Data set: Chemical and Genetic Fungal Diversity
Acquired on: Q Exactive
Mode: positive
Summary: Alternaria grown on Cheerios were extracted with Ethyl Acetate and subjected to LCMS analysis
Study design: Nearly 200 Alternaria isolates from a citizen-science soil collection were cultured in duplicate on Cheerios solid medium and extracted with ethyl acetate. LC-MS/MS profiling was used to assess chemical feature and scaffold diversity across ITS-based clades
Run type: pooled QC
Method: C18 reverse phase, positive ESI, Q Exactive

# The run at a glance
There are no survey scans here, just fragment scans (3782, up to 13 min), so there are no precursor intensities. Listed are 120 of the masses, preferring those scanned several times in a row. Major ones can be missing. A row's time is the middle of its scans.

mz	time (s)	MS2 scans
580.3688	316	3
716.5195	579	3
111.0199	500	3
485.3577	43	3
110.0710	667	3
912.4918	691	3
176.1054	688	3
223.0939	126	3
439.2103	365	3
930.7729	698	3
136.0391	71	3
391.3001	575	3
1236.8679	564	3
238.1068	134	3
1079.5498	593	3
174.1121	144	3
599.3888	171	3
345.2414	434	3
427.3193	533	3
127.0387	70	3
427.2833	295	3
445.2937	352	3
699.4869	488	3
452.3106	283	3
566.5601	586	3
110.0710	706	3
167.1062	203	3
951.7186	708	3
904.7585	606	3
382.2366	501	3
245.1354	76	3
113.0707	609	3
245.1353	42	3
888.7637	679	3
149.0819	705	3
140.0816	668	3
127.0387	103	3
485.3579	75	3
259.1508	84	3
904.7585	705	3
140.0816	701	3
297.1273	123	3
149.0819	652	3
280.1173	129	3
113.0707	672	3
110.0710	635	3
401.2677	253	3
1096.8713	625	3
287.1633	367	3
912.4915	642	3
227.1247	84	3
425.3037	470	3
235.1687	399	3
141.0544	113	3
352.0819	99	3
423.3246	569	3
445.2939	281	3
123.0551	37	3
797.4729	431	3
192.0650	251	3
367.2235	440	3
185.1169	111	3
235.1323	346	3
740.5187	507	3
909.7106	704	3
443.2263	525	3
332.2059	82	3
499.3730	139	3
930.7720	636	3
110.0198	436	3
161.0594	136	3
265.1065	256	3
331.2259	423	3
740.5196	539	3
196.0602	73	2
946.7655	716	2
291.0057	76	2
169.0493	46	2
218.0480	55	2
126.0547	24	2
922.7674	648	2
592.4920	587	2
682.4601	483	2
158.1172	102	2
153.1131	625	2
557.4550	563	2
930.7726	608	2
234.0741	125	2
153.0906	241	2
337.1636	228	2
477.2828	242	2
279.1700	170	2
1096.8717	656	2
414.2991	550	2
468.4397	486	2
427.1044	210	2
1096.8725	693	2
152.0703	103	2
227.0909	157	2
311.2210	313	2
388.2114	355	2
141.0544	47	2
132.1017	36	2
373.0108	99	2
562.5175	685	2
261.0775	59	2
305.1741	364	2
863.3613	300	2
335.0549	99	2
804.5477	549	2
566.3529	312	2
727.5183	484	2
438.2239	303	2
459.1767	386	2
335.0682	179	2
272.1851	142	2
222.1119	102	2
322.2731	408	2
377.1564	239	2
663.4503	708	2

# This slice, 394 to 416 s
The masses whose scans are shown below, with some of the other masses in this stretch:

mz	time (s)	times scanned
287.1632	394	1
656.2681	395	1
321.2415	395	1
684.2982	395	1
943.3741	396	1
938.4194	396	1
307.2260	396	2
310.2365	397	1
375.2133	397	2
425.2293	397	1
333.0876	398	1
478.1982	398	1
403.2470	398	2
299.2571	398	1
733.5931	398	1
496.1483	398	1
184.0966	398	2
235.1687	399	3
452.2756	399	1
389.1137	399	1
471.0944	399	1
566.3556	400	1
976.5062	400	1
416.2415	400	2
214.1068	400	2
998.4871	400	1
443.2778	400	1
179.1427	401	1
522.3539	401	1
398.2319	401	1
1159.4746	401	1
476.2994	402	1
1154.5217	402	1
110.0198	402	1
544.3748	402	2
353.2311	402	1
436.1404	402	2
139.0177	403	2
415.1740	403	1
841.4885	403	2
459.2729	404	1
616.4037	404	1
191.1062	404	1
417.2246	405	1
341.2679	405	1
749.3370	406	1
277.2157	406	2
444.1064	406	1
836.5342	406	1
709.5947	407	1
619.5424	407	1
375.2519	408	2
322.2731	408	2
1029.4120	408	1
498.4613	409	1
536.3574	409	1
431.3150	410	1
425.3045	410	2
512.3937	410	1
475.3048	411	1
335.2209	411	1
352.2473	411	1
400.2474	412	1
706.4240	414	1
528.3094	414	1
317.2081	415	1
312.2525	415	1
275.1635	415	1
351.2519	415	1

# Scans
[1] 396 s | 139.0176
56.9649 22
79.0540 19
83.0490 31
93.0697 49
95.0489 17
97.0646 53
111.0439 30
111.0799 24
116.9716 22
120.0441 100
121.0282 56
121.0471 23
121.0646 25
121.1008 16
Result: Reads as calcium adduct ion (CaC4H7N2O+). This scan alone may not settle the call.

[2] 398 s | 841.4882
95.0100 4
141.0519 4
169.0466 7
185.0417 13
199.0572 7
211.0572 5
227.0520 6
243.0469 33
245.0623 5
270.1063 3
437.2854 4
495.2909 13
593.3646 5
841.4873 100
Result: [M+Na]+ of C42H74O15; probably Roselipin 2B, CCC(C)CC(C)CC(C)C(OC1OC(COC(C)=O)C(O)C(O)C1O)C(C)C=C(C)C(O)C(C)C=C(C)C(O)C(C)C=C(C)C(=O)OCC(O)C(O)C(O)CO or a near isomer.

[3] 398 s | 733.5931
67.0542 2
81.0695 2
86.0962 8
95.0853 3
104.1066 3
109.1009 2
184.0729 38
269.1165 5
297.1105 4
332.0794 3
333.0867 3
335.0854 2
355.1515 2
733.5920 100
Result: Fragments with one fitting formula: 109.1009 C8H13+, 104.1066 C5H14NO+, 95.0853 C7H11+, 86.0962 C5H12N+, 81.0695 C6H9+.

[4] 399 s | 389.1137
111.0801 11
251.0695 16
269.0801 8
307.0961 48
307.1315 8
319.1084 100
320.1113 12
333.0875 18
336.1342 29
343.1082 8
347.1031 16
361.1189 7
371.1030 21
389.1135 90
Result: Losses from the precursor: H2O to 371.1030, C2H2O to 347.1031. Likely formula C21H21ClO5 ([M+H]+, ion C21H22ClO5+).

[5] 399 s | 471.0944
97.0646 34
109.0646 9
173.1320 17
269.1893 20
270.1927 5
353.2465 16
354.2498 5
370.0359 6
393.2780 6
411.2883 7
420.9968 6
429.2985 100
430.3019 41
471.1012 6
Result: Fragments with one fitting formula: 173.1320 C13H17+, 109.0646 C7H9O+, 97.0646 C6H9O+.

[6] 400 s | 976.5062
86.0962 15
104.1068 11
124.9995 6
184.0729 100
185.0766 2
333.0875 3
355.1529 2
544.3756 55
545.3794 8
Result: Fragments with one fitting formula: 104.1068 C5H14NO+, 86.0962 C5H12N+.

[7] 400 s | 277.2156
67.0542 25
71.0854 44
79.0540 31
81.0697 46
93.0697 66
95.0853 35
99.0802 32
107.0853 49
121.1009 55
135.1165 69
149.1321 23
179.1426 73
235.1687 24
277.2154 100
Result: The ion is C18H29O2+.

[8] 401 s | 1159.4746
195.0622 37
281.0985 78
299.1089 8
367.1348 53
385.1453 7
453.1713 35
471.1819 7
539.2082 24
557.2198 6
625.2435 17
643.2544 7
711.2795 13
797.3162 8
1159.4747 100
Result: Likely formula C52H80O27 ([M+Na]+, ion C52H80NaO27+).
Chance of each structure for C52H80O27 [M+Na]+: CC(O)CC(=O)OC(C)CC(=O)OC(C)CC(=O)OC(C)CC(=O)OC(C)CC(=O)OC(C)CC(=O)OC(C)CC(=O)OC(C)CC(=O)OC(C)CC(=O)OC(C)CC(=O)OC(C)CC(=O)OC(C)CC(=O)OC(C)CC(=O)O (in silico), p=0.18 | other, p=0.82

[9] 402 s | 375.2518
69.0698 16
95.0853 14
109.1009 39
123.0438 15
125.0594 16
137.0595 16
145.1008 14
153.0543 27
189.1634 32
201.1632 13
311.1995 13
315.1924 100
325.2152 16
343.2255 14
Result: Losses from the precursor: CH4O to 343.2255. Likely formula C23H34O4 ([M+H]+, ion C23H35O4+). Class: Prenol lipids.

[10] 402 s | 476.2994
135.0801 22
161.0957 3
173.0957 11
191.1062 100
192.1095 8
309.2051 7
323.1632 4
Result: [M+NH4]+ of C27H38O6, probably CCCCOCCOCC(O)COc1ccc(C(C)(C)c2ccc(OCC3CO3)cc2)cc1. Class: Benzene and substituted derivatives.
Chance of each structure for C27H38O6 [M+NH4]+: CCCCOCCOCC(O)COc1ccc(C(C)(C)c2ccc(OCC3CO3)cc2)cc1, p=0.78 | other, p=0.22

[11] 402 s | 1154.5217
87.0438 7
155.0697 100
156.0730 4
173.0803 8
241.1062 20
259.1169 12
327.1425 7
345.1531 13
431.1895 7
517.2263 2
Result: Appears at about the same time as scan 8, and the two masses fit one molecule, C52H80O27, as [M+Na]+ there and [M+NH4]+ here. So this ion is probably C52H84NO27+.
Chance of each structure for C52H80O27 [M+NH4]+: CC(O)CC(=O)OC(C)CC(=O)OC(C)CC(=O)OC(C)CC(=O)OC(C)CC(=O)OC(C)CC(=O)OC(C)CC(=O)OC(C)CC(=O)OC(C)CC(=O)OC(C)CC(=O)OC(C)CC(=O)OC(C)CC(=O)OC(C)CC(=O)O (in silico), p=0.19 | other, p=0.81

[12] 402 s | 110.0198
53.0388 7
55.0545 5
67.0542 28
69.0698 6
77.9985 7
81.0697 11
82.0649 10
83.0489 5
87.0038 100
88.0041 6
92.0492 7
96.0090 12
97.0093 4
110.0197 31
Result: Unassigned.

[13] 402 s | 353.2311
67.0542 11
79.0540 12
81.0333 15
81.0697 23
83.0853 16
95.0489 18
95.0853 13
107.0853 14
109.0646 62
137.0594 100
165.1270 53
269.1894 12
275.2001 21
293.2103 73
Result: Losses from the precursor: C2H4O2 to 293.2103. Likely formula C20H32O5 ([M+H]+, ion C20H33O5+).

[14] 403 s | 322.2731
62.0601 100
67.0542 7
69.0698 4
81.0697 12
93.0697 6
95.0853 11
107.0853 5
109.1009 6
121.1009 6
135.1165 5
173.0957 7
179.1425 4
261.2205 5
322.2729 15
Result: Tentatively the lipid NAE 18:3 (C20H35NO2, [M+H]+).

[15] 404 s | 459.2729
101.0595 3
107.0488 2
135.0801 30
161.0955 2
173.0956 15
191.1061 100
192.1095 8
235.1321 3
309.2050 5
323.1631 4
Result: Comes out with scan 10, and together they fit one molecule, C27H38O6, as [M+NH4]+ there and [M+H]+ here. [M+H]+ of C27H38O6, probably CCCCOCCOCC(O)COc1ccc(C(C)(C)c2ccc(OCC3CO3)cc2)cc1.
Chance of each structure for C27H38O6 [M+H]+: CCCCOCCOCC(O)COc1ccc(C(C)(C)c2ccc(OCC3CO3)cc2)cc1, p=0.71 | other, p=0.29

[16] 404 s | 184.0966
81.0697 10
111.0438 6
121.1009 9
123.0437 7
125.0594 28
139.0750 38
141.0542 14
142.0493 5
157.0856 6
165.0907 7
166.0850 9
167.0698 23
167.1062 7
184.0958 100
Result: Likely formula C9H13NO3 ([M+H]+, ion C9H14NO3+).
Chance of each structure for C9H13NO3 [M+H]+: 3-Aipta, CC(=O)C1=C(O)C(C(C)C)NC1=O, p=0.20 | other, p=0.80

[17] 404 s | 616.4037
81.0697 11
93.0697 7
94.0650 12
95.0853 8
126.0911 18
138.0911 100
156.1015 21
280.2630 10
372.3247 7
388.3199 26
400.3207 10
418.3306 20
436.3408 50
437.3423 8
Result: Losses from the precursor: C6H12O6 to 436.3408. Likely formula C32H57NO10 ([M+H]+, ion C32H58NO10+).

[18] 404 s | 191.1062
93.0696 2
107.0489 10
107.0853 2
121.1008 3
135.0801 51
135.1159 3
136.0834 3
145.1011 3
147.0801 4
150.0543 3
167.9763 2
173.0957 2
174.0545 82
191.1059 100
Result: The ion is C12H15O2+.

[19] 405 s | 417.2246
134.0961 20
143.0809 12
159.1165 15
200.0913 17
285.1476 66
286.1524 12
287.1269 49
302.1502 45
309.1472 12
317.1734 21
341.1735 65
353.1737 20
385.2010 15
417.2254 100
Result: Likely formula C24H32O6 ([M+H]+, ion C24H33O6+).

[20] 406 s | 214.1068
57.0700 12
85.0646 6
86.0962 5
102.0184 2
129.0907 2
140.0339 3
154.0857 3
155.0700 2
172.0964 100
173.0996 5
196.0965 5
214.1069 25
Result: The ion is C10H16NO4+.

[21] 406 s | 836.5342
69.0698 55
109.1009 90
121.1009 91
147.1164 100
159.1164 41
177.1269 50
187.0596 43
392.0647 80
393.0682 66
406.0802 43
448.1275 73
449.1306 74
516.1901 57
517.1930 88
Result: Comes out with scan 2, and together they fit one molecule, C42H74O15, as [M+Na]+ there and [M+NH4]+ here. The ion is then C42H78NO15+.

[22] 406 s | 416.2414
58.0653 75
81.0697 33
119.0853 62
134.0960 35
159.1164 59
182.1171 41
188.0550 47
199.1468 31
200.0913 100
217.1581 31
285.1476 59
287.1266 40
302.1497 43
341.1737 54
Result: Likely formula C24H33NO5 ([M+H]+, ion C24H34NO5+).

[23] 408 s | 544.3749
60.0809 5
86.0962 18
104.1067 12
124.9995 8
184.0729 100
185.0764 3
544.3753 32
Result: The ion is C29H55NO6P+.
Chance of each structure for C29H55NO6P [M]+: CC1CC=CCCC=CCCCCCCCCCCCCC(OP(=O)(O)OCC[N+](C)(C)C)CC(=O)O1, p=0.11 | other, p=0.89

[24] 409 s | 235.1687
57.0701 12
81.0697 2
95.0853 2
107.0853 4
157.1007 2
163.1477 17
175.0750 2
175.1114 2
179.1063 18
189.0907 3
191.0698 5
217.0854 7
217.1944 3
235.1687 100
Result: Likely formula C15H22O2 ([M+H]+, ion C15H23O2+).
Chance of each structure for C15H22O2 [M+H]+: 3,5-Ditert-butyl-4-hydroxybenzaldehyde, CC(C)(C)c1cc(C=O)cc(C(C)(C)C)c1O, p=0.37 | 3,5-Di-tert-butylsalicylaldehyde, CC(C)(C)c1cc(C=O)c(O)c(C(C)(C)C)c1, p=0.19 | 3,5-Di-tert-butylbenzoic acid, CC(C)(C)c1cc(C(=O)O)cc(C(C)(C)C)c1, p=0.04 | other, p=0.40

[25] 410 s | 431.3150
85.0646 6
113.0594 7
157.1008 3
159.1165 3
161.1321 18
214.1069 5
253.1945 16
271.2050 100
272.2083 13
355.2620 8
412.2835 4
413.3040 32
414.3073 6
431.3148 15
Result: The ion is C27H43O4+. Class: Steroids and steroid derivatives.

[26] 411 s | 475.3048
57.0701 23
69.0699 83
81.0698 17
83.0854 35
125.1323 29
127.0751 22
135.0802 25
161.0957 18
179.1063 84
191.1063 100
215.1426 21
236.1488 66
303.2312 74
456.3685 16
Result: The ion is C28H43O6+.

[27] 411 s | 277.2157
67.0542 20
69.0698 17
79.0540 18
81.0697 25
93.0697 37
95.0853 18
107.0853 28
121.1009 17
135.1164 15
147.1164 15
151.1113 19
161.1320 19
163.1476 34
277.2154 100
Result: The ion is C18H29O2+.

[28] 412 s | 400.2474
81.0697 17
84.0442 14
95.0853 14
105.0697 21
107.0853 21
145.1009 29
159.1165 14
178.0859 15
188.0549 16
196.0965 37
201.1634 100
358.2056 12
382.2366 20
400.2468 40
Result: [M+H]+ of C24H33NO4. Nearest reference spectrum Altersetin, CC=CC=CC1C=CC2CC(C)CCC2C1(C)C(O)=C1C(=O)C(C(C)O)N=C1O; the fit is partial, so an isomer is as likely. Alternative with the same formula: CC=CC=CC1C=CC2CC(C)CCC2C1(C)C(=O)c1c(O)[nH]c(C(C)O)c1O.

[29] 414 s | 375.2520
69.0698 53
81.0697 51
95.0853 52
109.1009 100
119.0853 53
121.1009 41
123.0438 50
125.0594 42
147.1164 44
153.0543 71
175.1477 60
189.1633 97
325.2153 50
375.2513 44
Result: The ion is C23H35O4+. Class: Prenol lipids.

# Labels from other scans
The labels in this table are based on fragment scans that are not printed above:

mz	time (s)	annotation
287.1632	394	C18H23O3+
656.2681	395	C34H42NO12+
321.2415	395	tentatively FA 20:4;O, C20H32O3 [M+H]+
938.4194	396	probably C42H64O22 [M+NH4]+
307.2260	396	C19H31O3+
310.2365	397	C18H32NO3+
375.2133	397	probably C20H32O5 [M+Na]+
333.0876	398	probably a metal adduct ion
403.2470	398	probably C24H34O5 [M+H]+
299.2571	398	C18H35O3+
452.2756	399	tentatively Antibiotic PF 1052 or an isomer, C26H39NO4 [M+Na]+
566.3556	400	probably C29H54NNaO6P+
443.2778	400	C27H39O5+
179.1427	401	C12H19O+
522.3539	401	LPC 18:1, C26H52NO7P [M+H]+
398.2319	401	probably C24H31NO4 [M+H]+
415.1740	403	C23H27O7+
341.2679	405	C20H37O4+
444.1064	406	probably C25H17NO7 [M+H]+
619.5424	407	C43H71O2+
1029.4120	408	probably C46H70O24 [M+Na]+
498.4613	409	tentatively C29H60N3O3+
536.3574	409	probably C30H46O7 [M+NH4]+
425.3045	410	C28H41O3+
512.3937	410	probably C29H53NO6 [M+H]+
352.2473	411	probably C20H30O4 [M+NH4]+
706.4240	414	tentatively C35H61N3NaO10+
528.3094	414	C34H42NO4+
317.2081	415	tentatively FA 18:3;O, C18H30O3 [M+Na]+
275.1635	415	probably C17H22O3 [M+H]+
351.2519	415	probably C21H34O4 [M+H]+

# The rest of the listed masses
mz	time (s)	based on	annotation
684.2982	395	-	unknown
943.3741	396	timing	probably [M+Na]+ of the molecule that gives 938.4194 (C42H64O22)
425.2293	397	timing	probably [M+Na]+ of the molecule that gives 403.2470 (C24H34O5)
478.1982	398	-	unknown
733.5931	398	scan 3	unknown
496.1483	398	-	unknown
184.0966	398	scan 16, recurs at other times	probably C9H13NO3 [M+H]+ (perhaps background, or a peak's tail)
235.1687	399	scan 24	probably C15H22O2 [M+H]+
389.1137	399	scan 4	probably C21H21ClO5 [M+H]+
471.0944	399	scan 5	unknown
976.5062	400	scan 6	unknown
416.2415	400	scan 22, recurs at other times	probably C24H33NO5 [M+H]+ (perhaps background, or a peak's tail)
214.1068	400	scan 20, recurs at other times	C10H16NO4+ (perhaps background, or a peak's tail)
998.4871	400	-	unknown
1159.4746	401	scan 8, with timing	probably [M+Na]+ of the molecule that gives 1154.5217 (C52H80O27)
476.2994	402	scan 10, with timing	probably [M+NH4]+ of the molecule that gives 459.2729 (C27H38O6), usually a lab contaminant
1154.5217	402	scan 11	probably C52H80O27 [M+NH4]+
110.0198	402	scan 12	unknown
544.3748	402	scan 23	C29H55NO6P+
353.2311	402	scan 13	probably C20H32O5 [M+H]+
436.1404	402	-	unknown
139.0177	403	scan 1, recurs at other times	probably a calcium adduct ion (perhaps background, or a peak's tail)
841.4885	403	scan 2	likely Roselipin 2B or an isomer, C42H74O15 [M+Na]+
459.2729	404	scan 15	likely CCCCOCCOCC(O)COc1ccc(C(C)(C)c2ccc(OCC3CO3)cc2)cc1, C27H38O6 [M+H]+, usually a lab contaminant
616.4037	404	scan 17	probably C32H57NO10 [M+H]+
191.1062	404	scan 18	probably C12H15O2+
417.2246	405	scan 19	probably C24H32O6 [M+H]+
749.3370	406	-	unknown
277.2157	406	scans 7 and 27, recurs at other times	C18H29O2+ (perhaps background, or a peak's tail)
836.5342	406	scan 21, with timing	probably [M+NH4]+ of the molecule that gives 841.4885 (likely Roselipin 2B or an isomer)
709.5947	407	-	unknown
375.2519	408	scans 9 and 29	probably C23H34O4 [M+H]+
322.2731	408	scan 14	tentatively NAE 18:3, C20H35NO2 [M+H]+
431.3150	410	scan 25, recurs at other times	C27H43O4+ (perhaps background, or a peak's tail)
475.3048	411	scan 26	C28H43O6+
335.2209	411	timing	probably [M+H]+ of the molecule that gives 352.2473 (C20H30O4)
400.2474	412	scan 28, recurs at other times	tentatively Altersetin or an isomer, C24H33NO4 [M+H]+ (perhaps background, or a peak's tail)
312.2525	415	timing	probably [M+NH4]+ of the molecule that gives 317.2081 (tentatively FA 18:3;O)

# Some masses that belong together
- At 396 s, 2 masses probably come from one molecule, C42H64O22: 938.4194 [M+NH4]+ and 943.3741 [M+Na]+.
- At 398 s, 2 masses probably come from one molecule, C24H34O5: 403.2470 [M+H]+ and 425.2293 [M+Na]+.
- At 402 s, 2 masses probably come from one molecule, C52H80O27: 1154.5217 [M+NH4]+ and 1159.4746 [M+Na]+.
- At 403 s, 2 masses probably come from one molecule, likely Roselipin 2B or an isomer (C42H74O15): 841.4885 [M+Na]+ and 836.5342 [M+NH4]+.
- At 404 s, 2 masses probably come from one molecule, likely CCCCOCCOCC(O)COc1ccc(C(C)(C)c2ccc(OCC3CO3)cc2)cc1 (C27H38O6), usually a lab contaminant: 459.2729 [M+H]+ and 476.2994 [M+NH4]+.
- At 411 s, 2 masses probably come from one molecule, C20H30O4: 352.2473 [M+NH4]+ and 335.2209 [M+H]+.
- At 415 s, 2 masses probably come from one molecule, tentatively FA 18:3;O (C18H30O3): 317.2081 [M+Na]+ and 312.2525 [M+NH4]+.